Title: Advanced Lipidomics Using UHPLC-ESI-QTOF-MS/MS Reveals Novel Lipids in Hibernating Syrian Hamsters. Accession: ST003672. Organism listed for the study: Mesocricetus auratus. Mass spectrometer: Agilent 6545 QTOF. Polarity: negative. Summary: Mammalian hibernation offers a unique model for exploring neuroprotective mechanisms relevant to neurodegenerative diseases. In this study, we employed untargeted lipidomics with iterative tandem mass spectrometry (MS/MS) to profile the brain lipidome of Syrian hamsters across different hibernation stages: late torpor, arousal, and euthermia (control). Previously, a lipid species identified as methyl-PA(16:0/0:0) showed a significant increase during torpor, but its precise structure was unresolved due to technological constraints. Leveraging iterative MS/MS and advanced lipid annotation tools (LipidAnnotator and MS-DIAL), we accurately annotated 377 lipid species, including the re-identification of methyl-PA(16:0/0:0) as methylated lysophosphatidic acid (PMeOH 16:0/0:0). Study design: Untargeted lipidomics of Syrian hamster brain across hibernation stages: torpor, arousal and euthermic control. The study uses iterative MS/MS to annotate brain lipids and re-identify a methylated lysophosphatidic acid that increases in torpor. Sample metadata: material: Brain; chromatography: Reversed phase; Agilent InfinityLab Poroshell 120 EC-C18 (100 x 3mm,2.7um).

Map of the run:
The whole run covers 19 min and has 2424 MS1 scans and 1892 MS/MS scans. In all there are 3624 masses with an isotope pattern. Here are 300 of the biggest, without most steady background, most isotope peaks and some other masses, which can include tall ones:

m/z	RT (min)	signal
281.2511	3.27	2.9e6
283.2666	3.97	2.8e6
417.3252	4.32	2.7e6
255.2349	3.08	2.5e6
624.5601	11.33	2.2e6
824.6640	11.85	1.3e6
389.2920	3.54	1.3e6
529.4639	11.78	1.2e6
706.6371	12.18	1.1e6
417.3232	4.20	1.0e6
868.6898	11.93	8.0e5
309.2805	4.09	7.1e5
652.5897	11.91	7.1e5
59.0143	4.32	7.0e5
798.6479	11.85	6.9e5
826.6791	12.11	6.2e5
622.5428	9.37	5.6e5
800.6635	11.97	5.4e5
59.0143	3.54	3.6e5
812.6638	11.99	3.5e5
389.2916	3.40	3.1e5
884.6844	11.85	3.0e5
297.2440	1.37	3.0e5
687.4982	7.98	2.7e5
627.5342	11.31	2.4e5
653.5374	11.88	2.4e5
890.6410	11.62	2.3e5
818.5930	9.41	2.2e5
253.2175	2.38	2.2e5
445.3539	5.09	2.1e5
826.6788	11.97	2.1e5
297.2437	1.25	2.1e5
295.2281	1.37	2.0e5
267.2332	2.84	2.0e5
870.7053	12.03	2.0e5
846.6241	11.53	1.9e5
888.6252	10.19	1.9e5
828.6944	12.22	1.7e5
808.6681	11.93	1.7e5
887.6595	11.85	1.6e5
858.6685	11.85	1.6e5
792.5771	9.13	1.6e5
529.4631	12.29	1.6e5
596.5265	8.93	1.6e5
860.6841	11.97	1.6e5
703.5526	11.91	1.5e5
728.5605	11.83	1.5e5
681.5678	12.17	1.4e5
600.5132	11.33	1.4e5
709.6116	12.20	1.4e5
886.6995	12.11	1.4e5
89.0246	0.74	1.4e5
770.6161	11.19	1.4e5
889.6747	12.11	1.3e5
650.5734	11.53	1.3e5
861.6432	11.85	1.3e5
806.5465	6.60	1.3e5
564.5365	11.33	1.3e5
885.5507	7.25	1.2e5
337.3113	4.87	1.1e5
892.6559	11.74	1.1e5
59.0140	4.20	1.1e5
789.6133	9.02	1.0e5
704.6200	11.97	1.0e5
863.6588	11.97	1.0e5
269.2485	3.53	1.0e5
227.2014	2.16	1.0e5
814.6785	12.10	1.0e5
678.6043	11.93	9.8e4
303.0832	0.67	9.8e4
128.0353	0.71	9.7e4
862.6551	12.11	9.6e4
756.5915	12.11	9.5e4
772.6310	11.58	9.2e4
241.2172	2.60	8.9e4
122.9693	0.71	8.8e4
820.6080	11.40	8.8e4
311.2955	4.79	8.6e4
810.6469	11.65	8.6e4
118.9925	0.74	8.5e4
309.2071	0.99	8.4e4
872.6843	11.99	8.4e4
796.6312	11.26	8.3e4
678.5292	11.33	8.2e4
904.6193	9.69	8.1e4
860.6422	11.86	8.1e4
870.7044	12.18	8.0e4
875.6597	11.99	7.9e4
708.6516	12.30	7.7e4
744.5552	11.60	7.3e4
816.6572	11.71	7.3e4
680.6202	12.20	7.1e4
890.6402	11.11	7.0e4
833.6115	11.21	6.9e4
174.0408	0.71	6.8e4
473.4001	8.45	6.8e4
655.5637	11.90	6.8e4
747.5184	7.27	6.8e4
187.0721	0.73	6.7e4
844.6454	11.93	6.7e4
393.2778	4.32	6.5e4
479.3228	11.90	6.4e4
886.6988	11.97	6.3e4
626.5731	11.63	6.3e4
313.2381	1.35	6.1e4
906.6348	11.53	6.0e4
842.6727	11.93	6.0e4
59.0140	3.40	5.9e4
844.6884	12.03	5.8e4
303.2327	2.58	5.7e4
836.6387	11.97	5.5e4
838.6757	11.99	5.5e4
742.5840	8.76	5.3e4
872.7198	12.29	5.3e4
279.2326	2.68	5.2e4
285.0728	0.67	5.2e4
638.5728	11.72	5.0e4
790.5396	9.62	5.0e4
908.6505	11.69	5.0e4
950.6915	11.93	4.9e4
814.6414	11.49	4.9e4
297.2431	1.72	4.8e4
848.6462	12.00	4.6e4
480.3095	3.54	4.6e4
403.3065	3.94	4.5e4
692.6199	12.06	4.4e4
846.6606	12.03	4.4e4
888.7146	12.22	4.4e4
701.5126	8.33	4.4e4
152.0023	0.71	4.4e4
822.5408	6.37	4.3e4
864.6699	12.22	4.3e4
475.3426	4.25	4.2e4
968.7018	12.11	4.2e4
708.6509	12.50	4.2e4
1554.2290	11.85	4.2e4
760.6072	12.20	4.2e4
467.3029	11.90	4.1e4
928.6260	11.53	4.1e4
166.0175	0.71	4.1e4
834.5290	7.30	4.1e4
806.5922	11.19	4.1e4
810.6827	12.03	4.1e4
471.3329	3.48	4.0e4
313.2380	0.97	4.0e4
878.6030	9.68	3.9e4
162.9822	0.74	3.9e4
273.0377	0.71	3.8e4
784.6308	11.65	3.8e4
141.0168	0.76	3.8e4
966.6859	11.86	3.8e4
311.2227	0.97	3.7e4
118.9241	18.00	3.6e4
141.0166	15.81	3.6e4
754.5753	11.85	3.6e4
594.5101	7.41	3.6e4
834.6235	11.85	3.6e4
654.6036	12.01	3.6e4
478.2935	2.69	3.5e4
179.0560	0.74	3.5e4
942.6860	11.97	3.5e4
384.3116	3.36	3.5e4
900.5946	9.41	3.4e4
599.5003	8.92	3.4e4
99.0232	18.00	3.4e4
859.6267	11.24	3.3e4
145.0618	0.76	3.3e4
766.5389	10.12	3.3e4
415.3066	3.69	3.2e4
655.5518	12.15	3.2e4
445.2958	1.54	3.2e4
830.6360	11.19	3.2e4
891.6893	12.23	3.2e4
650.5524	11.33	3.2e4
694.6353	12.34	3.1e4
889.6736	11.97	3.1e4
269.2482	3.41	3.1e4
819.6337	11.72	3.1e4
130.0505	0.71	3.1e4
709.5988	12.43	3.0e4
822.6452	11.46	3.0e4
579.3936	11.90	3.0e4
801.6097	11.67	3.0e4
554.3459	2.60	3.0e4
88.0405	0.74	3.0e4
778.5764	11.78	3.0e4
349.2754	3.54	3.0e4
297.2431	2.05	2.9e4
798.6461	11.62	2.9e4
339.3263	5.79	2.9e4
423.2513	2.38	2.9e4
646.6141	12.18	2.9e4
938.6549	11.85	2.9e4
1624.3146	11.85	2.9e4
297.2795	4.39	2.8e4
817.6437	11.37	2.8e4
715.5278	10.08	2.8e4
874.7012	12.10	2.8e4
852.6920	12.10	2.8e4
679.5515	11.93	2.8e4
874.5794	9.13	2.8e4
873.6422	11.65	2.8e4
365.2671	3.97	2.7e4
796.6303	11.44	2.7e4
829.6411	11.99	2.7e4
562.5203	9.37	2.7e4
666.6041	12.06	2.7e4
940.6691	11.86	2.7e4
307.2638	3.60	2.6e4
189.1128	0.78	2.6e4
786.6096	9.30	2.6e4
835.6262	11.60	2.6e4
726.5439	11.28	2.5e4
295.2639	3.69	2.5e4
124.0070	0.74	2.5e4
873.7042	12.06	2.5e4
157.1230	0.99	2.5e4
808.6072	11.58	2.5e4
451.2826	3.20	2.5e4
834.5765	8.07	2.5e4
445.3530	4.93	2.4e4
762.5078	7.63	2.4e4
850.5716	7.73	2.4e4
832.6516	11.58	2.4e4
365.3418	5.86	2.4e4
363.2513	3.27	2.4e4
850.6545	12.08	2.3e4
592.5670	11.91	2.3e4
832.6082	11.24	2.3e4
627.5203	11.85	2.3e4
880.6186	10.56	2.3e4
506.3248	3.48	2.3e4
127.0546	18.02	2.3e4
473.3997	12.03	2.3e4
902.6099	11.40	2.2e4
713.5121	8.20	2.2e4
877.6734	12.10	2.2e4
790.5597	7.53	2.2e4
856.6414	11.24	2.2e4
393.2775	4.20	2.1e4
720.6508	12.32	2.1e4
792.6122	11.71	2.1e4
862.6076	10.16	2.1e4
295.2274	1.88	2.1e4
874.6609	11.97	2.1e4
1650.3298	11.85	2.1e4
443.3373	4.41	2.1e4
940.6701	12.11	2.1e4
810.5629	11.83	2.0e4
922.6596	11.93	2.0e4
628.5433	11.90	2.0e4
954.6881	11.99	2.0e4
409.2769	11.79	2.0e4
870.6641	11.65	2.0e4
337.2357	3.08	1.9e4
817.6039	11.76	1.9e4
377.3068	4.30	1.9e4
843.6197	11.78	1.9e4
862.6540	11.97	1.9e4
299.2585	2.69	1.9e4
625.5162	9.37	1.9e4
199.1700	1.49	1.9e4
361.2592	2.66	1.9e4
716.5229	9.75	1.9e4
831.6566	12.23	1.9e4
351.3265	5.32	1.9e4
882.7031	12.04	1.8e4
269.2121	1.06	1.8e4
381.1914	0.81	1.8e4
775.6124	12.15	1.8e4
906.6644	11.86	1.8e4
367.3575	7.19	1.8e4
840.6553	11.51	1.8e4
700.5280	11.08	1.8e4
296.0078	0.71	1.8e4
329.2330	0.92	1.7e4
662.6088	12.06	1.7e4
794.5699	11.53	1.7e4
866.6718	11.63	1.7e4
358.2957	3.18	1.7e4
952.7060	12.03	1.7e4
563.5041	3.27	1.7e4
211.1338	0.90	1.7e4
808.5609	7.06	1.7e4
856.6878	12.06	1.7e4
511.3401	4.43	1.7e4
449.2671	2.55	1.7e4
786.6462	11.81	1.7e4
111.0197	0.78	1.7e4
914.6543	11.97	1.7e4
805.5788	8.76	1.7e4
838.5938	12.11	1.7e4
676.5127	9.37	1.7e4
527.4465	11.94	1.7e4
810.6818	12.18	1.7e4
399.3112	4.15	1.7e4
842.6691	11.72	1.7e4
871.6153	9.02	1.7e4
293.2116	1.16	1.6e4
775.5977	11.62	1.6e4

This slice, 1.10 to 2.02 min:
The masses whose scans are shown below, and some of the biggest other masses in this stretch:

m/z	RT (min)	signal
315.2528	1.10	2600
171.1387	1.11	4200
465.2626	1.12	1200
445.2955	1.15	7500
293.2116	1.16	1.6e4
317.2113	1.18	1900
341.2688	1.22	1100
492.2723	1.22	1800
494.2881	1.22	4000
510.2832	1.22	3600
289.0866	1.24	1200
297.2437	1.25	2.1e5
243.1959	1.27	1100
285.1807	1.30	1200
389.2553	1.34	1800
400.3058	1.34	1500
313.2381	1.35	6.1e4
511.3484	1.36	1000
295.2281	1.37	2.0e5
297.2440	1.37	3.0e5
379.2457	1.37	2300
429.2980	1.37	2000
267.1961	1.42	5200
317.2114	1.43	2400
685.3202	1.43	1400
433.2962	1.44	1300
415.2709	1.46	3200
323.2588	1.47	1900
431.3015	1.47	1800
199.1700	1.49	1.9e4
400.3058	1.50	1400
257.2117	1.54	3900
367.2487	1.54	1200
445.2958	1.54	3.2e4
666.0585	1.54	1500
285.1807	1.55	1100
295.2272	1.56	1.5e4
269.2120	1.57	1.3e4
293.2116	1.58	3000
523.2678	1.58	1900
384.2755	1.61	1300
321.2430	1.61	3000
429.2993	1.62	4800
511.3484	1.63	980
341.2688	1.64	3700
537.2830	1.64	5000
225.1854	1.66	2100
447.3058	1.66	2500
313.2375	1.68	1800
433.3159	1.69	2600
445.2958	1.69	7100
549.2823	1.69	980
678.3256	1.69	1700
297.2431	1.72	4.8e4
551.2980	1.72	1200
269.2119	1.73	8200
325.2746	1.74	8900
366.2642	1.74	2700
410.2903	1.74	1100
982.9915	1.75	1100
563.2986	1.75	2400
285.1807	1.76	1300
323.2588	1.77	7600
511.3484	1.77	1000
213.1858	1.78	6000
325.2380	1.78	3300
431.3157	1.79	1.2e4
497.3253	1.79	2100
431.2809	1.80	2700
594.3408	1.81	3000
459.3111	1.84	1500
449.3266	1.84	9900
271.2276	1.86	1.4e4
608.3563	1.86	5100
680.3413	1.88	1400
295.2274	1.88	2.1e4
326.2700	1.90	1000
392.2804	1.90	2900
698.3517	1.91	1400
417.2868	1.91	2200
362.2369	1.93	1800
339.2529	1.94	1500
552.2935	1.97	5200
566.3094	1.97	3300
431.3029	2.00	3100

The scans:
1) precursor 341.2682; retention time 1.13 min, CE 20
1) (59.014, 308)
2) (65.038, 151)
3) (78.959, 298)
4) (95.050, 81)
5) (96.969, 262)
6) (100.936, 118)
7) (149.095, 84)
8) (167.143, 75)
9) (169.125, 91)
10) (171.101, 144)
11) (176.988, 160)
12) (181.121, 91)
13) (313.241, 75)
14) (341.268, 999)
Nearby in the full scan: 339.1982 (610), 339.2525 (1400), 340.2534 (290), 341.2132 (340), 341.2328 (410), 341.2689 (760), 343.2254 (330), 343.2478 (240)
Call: No confident match or formula.

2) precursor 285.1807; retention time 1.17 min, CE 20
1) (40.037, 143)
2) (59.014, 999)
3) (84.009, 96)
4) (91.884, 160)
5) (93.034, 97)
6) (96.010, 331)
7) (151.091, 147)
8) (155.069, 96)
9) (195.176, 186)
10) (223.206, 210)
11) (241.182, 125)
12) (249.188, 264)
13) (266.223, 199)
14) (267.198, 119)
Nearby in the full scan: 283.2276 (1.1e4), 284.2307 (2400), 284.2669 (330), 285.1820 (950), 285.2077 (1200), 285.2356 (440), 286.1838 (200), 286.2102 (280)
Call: Best ion formula, uncertain: C14H25N2O4-. A better scan would help confirm this. Confidence 0.76. The spectrum may be mixed.
Peak assignments: 195.176 C13H23O- (loss of CH2N2O3) | 96.010 C4H2NO2- | 93.034 C6H5O- | 84.009 C3H2NO2- | 59.014 C2H3O2-

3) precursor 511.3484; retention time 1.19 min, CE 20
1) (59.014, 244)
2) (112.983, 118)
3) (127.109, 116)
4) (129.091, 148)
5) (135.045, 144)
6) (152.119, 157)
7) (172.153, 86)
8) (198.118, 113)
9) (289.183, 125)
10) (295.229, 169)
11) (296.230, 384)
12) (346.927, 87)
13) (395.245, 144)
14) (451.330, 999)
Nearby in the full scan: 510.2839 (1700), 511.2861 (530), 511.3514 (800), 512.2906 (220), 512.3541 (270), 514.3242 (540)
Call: Losses from the precursor: C2H4O2 to 451.330.

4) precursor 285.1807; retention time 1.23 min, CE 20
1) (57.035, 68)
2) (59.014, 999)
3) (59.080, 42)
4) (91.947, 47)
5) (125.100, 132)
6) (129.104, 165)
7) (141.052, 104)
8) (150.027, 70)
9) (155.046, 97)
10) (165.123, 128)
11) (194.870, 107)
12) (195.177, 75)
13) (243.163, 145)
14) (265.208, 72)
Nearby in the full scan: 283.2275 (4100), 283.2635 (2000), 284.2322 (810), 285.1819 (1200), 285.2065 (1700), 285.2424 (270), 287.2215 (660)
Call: Best ion formula, uncertain: C14H25N2O4-. A better scan would help confirm this. Confidence 0.76. The spectrum may be mixed.
Peak assignments: 195.177 C13H23O- (loss of CH2N2O3) | 165.123 C6H17N2O3- | 155.046 C6H7N2O3- | 129.104 C6H13N2O- | 59.014 C2H3O2- | 57.035 C3H5O-

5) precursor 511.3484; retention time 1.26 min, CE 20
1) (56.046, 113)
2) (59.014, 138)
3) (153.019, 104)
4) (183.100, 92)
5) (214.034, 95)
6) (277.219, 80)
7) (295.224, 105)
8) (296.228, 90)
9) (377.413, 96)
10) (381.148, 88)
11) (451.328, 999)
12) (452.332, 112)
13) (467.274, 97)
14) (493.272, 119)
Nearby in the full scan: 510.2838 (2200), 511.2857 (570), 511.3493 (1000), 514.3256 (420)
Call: Losses from the precursor: C2H4O2 to 451.328.

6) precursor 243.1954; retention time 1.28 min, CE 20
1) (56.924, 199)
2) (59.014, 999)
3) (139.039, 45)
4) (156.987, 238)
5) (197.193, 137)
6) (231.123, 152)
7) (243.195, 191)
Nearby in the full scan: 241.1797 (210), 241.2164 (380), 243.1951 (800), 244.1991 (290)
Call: No annotation.

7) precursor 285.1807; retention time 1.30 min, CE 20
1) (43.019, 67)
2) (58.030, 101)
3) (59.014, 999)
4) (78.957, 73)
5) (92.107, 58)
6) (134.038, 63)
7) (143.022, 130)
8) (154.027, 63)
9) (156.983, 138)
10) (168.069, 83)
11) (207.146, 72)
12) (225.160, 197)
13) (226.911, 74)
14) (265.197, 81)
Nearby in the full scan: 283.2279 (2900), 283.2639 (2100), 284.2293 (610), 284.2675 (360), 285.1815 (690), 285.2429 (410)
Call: Best ion formula, uncertain: C14H25N2O4-. Confidence 0.77.
Peak assignments: 225.160 C12H21N2O2- (loss of C2H4O2) | 59.014 C2H3O2- | 58.030 C2H4NO- | 43.019 C2H3O-

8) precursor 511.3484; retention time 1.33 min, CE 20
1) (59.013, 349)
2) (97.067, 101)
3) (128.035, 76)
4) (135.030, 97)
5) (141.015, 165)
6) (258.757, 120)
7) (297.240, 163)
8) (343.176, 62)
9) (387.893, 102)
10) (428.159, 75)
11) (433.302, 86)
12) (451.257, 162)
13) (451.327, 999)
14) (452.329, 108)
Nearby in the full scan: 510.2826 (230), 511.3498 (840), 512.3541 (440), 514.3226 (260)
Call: Losses from the precursor: C2H4O2 to 451.327.

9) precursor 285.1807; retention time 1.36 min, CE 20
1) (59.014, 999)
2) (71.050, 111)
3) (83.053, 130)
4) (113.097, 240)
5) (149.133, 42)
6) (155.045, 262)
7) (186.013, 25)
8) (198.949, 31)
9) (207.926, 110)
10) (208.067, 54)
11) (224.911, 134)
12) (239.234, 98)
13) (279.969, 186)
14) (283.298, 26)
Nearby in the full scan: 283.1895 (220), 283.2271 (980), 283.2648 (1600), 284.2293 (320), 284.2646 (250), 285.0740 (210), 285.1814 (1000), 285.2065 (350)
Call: Best ion formula, uncertain: C14H25N2O4-. A better scan would help confirm this. Confidence 0.76.
Peak assignments: 155.045 C6H7N2O3- | 149.133 C11H17- | 113.097 C7H13O- | 71.050 C4H7O- | 59.014 C2H3O2-

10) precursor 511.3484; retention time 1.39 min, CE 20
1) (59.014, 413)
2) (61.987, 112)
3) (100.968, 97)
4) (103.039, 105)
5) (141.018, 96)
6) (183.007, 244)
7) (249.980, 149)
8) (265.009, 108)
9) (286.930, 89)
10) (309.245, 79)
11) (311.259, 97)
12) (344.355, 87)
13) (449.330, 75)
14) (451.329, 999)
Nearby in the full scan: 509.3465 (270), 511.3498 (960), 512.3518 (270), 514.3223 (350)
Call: Losses from the precursor: C2H4O2 to 451.329.

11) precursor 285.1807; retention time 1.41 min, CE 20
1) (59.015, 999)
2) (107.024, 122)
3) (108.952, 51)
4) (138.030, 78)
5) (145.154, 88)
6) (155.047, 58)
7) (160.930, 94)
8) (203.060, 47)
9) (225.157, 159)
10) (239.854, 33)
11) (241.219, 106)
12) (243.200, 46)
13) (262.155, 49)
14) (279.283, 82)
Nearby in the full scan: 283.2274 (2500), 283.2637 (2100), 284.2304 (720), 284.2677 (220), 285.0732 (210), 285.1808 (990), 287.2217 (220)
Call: Best ion formula, uncertain: C14H25N2O4-. A better scan would help confirm this. Confidence 0.76.
Peak assignments: 155.047 C6H7N2O3- | 107.024 C5H3N2O- | 59.015 C2H3O2-

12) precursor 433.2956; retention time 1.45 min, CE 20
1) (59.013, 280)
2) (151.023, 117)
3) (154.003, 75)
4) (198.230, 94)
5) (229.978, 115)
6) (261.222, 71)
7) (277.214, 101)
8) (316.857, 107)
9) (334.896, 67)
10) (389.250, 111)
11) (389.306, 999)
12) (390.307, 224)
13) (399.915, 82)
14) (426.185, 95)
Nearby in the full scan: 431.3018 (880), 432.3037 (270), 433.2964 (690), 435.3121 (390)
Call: Best ion formula, uncertain: C26H41O5-. Confidence 0.58.
Peak assignments: 389.306 C25H41O3- (loss of CO2) | 277.214 C18H29O2- | 261.222 C18H29O- | 59.013 C2H3O2-
Structure candidates for C26H42O5 [M-H]-, most likely first: 5-octadecoxybenzene-1,3-dicarboxylic acid, CCCCCCCCCCCCCCCCCCOc1cc(C(=O)O)cc(C(=O)O)c1: 0.20 | CC(CCC(C(=O)O)C(=O)O)C1CCC2C3CCC4CC(O)CCC4(C)C3CCC12C: 0.16 | C=CCCC=CC=CCCCCCCCCC1CCC(C2CCC(CC(=O)O)OO2)O1: 0.08 | other: 0.56

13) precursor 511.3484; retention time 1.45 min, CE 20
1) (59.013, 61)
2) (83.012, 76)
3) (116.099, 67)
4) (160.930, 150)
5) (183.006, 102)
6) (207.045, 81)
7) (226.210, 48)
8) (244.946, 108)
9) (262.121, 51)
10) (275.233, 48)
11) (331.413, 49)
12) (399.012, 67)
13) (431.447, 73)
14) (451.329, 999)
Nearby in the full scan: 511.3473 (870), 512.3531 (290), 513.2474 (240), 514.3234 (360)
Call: Losses from the precursor: C2H4O2 to 451.329.

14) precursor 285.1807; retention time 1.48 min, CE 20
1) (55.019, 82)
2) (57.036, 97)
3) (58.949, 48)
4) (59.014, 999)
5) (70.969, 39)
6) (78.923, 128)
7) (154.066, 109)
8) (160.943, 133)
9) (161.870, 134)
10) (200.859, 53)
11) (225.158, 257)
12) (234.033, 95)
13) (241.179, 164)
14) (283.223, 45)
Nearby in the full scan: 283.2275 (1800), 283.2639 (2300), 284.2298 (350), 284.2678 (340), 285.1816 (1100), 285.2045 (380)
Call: Best ion formula, uncertain: C14H25N2O4-. A better scan would help confirm this. Confidence 0.76.
Peak assignments: 225.158 C12H21N2O2- (loss of C2H4O2) | 154.066 C11H8N- | 59.014 C2H3O2- | 57.036 C3H5O- | 55.019 C3H3O-

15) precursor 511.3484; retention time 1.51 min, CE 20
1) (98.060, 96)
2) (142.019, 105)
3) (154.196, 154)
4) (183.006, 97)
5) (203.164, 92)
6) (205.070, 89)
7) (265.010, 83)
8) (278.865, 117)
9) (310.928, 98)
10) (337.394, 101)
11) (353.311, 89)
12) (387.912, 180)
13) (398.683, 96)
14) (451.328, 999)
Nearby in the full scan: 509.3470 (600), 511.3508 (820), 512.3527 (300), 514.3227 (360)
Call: Losses from the precursor: C2H4O2 to 451.328. Tentative formulas, best first: C26H47N4O6- 0.16.

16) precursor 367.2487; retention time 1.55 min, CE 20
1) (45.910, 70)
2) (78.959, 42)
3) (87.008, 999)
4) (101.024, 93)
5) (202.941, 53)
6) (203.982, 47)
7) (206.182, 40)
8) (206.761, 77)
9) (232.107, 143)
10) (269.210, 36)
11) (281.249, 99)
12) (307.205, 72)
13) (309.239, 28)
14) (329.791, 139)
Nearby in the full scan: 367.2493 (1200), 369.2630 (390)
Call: Best ion formula, uncertain: C21H35O5-. Confidence 0.60.
Peak assignments: 281.249 C18H33O2- (loss of C3H2O3) | 101.024 C4H5O3- | 87.008 C3H3O3-

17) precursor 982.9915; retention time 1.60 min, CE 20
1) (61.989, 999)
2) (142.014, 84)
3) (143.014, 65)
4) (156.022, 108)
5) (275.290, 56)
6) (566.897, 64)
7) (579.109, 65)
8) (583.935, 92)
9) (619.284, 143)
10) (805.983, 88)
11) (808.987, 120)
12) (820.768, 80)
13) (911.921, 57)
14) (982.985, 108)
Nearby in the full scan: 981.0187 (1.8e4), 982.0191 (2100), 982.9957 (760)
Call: Unknown.

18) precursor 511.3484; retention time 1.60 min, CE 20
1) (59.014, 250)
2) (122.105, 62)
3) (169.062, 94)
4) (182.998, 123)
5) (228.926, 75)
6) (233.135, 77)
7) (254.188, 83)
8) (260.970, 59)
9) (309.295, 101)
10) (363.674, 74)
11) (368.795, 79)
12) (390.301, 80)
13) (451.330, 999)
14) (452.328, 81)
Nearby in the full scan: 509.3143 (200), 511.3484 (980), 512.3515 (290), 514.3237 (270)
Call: Losses from the precursor: C2H4O2 to 451.330.

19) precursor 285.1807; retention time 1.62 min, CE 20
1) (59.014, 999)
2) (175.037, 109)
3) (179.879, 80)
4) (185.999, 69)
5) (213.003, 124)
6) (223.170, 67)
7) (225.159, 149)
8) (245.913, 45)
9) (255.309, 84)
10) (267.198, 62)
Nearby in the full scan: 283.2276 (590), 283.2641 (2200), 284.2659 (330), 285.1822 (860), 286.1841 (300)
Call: Losses from the precursor: C2H4O2 to 225.159. Tentative formulas, best first: C14H25N2O4- 0.32.

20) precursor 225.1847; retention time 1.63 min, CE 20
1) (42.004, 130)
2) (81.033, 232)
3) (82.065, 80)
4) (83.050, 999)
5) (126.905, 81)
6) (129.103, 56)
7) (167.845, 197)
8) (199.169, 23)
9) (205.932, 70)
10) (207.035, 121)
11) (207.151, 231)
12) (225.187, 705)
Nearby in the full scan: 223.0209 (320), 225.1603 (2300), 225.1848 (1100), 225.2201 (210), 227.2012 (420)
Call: Tentative formulas, best first: C14H25O2- 0.32. The spectrum may be mixed.

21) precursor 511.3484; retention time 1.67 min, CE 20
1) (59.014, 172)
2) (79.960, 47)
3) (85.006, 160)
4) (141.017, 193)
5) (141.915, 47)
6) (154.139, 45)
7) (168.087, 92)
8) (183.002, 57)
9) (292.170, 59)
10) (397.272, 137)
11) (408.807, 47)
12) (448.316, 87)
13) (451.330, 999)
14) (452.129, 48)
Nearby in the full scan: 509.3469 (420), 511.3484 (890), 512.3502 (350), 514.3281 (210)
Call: Losses from the precursor: C2H4O2 to 451.330.

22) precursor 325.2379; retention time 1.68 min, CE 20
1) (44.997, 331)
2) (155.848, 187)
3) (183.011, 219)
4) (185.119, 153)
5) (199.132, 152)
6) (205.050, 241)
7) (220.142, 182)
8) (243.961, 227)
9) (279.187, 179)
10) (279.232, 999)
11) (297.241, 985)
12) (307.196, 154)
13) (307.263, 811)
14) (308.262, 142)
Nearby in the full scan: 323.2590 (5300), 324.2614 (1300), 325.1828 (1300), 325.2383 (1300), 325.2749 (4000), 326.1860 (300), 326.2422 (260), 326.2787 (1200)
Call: Best ion formula, uncertain: C19H33O4-. The spectrum may be mixed.

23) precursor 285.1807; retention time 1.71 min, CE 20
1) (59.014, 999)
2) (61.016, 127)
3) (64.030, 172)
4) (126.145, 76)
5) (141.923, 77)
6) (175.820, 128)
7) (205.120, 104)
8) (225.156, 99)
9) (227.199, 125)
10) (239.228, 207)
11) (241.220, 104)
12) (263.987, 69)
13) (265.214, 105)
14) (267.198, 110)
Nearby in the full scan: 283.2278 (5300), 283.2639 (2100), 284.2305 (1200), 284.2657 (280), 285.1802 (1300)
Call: Tentative formulas, best first: C14H25N2O4- 0.10.

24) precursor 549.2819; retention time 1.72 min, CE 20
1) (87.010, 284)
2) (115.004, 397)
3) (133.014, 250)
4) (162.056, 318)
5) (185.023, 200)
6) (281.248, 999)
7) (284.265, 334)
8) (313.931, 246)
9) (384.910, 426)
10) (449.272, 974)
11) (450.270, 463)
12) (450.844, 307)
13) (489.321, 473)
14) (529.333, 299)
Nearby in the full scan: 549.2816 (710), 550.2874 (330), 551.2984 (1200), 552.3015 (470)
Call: Unknown.

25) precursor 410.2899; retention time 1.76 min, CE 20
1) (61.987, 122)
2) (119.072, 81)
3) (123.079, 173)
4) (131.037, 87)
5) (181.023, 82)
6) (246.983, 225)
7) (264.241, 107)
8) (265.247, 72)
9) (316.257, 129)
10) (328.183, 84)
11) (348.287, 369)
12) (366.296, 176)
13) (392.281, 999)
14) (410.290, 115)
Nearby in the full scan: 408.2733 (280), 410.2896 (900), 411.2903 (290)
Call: Losses from the precursor: H2O to 392.281, CO2 to 366.296.

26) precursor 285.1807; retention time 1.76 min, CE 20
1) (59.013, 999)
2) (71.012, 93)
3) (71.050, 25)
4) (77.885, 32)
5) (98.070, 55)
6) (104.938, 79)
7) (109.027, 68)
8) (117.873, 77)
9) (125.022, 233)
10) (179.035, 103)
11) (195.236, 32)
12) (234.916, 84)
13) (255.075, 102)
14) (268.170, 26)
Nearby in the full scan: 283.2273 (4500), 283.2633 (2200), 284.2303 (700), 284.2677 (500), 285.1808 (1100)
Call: Tentative formulas, best first: C14H25N2O4- 0.16.

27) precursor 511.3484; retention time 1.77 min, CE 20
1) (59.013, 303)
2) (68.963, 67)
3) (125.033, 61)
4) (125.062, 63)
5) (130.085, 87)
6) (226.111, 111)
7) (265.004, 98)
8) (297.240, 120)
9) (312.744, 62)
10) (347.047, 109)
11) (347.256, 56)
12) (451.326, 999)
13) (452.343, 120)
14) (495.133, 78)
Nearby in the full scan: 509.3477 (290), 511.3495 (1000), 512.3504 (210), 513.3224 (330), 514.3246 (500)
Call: Losses from the precursor: C2H4O2 to 451.326.

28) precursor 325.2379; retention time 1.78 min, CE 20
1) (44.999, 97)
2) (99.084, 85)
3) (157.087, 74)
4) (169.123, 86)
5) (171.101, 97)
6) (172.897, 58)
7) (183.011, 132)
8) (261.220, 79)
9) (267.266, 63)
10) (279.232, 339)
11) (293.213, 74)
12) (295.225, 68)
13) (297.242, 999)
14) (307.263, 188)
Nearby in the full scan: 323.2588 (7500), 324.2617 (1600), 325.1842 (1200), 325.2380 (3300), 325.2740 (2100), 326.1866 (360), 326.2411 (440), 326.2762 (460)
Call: Best ion formula, uncertain: C19H33O4-. Confidence 0.85. The spectrum may be mixed.
Peak assignments: 297.242 C18H33O3- (loss of CO) | 295.225 C18H31O3- (loss of CH2O) | 293.213 C18H29O3- (loss of CH4O) | 279.232 C18H31O2- (loss of CH2O2) | 261.220 C18H29O- (loss of CH2O2 + H2O) | 171.101 C9H15O3- | 169.123 C10H17O2- | 157.087 C8H13O3- | 44.999 CHO2-

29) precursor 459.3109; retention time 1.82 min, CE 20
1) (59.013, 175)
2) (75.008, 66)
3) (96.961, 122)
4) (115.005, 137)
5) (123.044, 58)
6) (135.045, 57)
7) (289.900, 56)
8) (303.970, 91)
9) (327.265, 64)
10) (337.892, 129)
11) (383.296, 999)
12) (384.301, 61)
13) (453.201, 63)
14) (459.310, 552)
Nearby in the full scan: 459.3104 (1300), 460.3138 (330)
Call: Best ion formula, uncertain: C28H43O5-. Confidence 0.68.
Peak assignments: 459.310 C28H43O5- precursor | 383.296 C26H39O2- (loss of C2H4O3) | 327.265 C23H35O- | 135.045 C8H7O2- | 123.044 C7H7O2- | 115.005 C4H3O4- | 75.008 C2H3O3- | 59.013 C2H3O2-

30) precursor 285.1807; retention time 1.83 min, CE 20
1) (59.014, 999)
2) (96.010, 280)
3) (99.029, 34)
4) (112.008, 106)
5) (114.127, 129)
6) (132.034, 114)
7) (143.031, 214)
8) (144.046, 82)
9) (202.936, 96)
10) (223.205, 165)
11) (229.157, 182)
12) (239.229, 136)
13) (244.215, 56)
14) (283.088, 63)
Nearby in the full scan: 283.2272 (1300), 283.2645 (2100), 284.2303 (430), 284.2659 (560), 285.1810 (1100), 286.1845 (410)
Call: Unknown.

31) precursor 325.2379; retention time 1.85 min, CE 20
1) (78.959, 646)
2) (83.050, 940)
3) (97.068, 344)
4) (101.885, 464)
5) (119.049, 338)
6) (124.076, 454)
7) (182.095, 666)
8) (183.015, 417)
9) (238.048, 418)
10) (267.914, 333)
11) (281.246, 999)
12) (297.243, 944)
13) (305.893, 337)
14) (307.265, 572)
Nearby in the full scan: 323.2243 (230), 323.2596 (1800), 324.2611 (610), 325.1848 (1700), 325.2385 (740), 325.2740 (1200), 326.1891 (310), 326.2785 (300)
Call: Best ion formula, uncertain: C19H33O4-. A better scan would help confirm this. The spectrum may be mixed.

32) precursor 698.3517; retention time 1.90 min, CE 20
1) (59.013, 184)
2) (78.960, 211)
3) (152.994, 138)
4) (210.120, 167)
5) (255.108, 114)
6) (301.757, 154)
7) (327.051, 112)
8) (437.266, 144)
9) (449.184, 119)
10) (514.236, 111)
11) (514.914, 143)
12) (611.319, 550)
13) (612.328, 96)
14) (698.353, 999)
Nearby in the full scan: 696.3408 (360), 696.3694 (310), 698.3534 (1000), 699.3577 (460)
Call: Tentative formulas, best first: C31H57NO14P- 0.31.

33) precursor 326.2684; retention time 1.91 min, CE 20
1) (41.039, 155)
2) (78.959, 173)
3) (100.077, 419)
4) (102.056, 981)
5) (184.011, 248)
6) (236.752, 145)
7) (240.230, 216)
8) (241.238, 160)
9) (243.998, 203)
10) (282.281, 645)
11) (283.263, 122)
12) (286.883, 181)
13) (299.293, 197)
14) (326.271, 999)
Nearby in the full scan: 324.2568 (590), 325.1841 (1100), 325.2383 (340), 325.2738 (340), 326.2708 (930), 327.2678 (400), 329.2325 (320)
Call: Losses from the precursor: HNCO to 283.263, CO2 to 282.281. Tentative formulas, best first: C19H36NO3- 0.48.

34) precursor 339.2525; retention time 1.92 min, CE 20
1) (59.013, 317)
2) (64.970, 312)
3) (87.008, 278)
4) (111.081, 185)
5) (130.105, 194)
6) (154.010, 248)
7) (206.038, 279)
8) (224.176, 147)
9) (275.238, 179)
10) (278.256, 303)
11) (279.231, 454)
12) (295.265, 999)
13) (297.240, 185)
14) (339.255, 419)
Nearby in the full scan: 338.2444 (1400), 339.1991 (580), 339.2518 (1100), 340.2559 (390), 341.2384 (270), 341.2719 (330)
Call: Best ion formula, uncertain: C20H35O4-. Confidence 0.58.
Peak assignments: 339.255 C20H35O4- precursor | 297.240 C18H33O3- (loss of C2H2O) | 295.265 C19H35O2- (loss of CO2) | 279.231 C18H31O2- (loss of C2H4O2) | 275.238 C19H31O- (loss of CH2O2 + H2O) | 111.081 C7H11O- | 87.008 C3H3O3- | 59.013 C2H3O2-

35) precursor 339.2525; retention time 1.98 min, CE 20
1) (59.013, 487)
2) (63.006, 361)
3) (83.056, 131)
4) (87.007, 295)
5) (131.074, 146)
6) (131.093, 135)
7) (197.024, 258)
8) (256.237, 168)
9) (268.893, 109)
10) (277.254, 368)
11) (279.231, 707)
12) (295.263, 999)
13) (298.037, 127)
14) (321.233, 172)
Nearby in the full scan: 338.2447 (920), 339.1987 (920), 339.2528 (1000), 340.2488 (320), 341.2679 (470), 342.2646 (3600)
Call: Losses from the precursor: CO2 to 295.263, C2H4O2 to 279.231. Tentative formulas, best first: C20H35O4- 0.66. Top candidate: [M-H]- of C20H36O4. If C20H35O4-: assigned product ions: 295.263 C19H35O2-, 279.231 C18H31O2-, 277.254 C19H33O-, 87.007 C3H3O3-, 59.013 C2H3O2-.

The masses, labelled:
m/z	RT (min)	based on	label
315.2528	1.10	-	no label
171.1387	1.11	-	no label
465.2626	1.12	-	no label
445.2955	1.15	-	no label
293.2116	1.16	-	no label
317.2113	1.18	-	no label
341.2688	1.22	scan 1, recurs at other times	no label (perhaps background, or a peak's tail)
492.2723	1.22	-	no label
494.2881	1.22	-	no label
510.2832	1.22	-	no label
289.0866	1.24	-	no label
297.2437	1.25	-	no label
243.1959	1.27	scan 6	no label
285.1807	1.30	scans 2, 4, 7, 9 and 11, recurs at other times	tentatively C14H25N2O4- (the spectrum may be mixed) (perhaps background, or a peak's tail)
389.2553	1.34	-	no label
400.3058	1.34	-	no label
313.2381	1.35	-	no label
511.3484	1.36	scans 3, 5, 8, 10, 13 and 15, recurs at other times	no label (perhaps background, or a peak's tail)
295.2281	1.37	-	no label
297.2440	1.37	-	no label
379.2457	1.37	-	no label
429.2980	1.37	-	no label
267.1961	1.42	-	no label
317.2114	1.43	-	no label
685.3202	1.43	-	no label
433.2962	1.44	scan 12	tentatively C26H41O5-
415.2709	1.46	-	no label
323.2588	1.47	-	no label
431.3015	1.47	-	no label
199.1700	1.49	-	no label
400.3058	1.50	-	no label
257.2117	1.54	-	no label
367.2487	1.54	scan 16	tentatively C21H35O5-
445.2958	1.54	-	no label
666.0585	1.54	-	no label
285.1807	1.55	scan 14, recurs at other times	tentatively C14H25N2O4- (perhaps background, or a peak's tail)
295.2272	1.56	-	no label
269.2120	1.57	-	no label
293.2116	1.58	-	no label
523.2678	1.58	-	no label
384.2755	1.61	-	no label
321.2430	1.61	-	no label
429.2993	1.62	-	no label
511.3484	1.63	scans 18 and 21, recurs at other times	no label (perhaps background, or a peak's tail)
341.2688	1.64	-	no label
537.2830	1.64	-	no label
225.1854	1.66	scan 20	no label
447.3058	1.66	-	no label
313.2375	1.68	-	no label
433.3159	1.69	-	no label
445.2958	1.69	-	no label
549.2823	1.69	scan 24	no label
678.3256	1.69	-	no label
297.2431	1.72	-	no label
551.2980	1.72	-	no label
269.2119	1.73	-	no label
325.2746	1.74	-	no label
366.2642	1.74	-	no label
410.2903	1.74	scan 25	no label
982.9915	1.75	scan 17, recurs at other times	no label (perhaps background, or a peak's tail)
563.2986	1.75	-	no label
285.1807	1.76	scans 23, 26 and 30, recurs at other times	no label (perhaps background, or a peak's tail)
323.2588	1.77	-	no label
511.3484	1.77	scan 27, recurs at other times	no label (perhaps background, or a peak's tail)
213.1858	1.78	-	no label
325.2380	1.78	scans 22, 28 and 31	tentatively C19H33O4- (the spectrum may be mixed)
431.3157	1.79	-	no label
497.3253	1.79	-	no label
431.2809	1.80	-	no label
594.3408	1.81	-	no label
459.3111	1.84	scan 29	tentatively C28H43O5-
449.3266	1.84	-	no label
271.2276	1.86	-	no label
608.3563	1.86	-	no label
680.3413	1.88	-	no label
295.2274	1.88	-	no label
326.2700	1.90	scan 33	no label
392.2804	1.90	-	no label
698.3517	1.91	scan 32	no label
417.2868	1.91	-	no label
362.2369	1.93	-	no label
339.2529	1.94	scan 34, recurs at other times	tentatively C20H35O4- (perhaps background, or a peak's tail)
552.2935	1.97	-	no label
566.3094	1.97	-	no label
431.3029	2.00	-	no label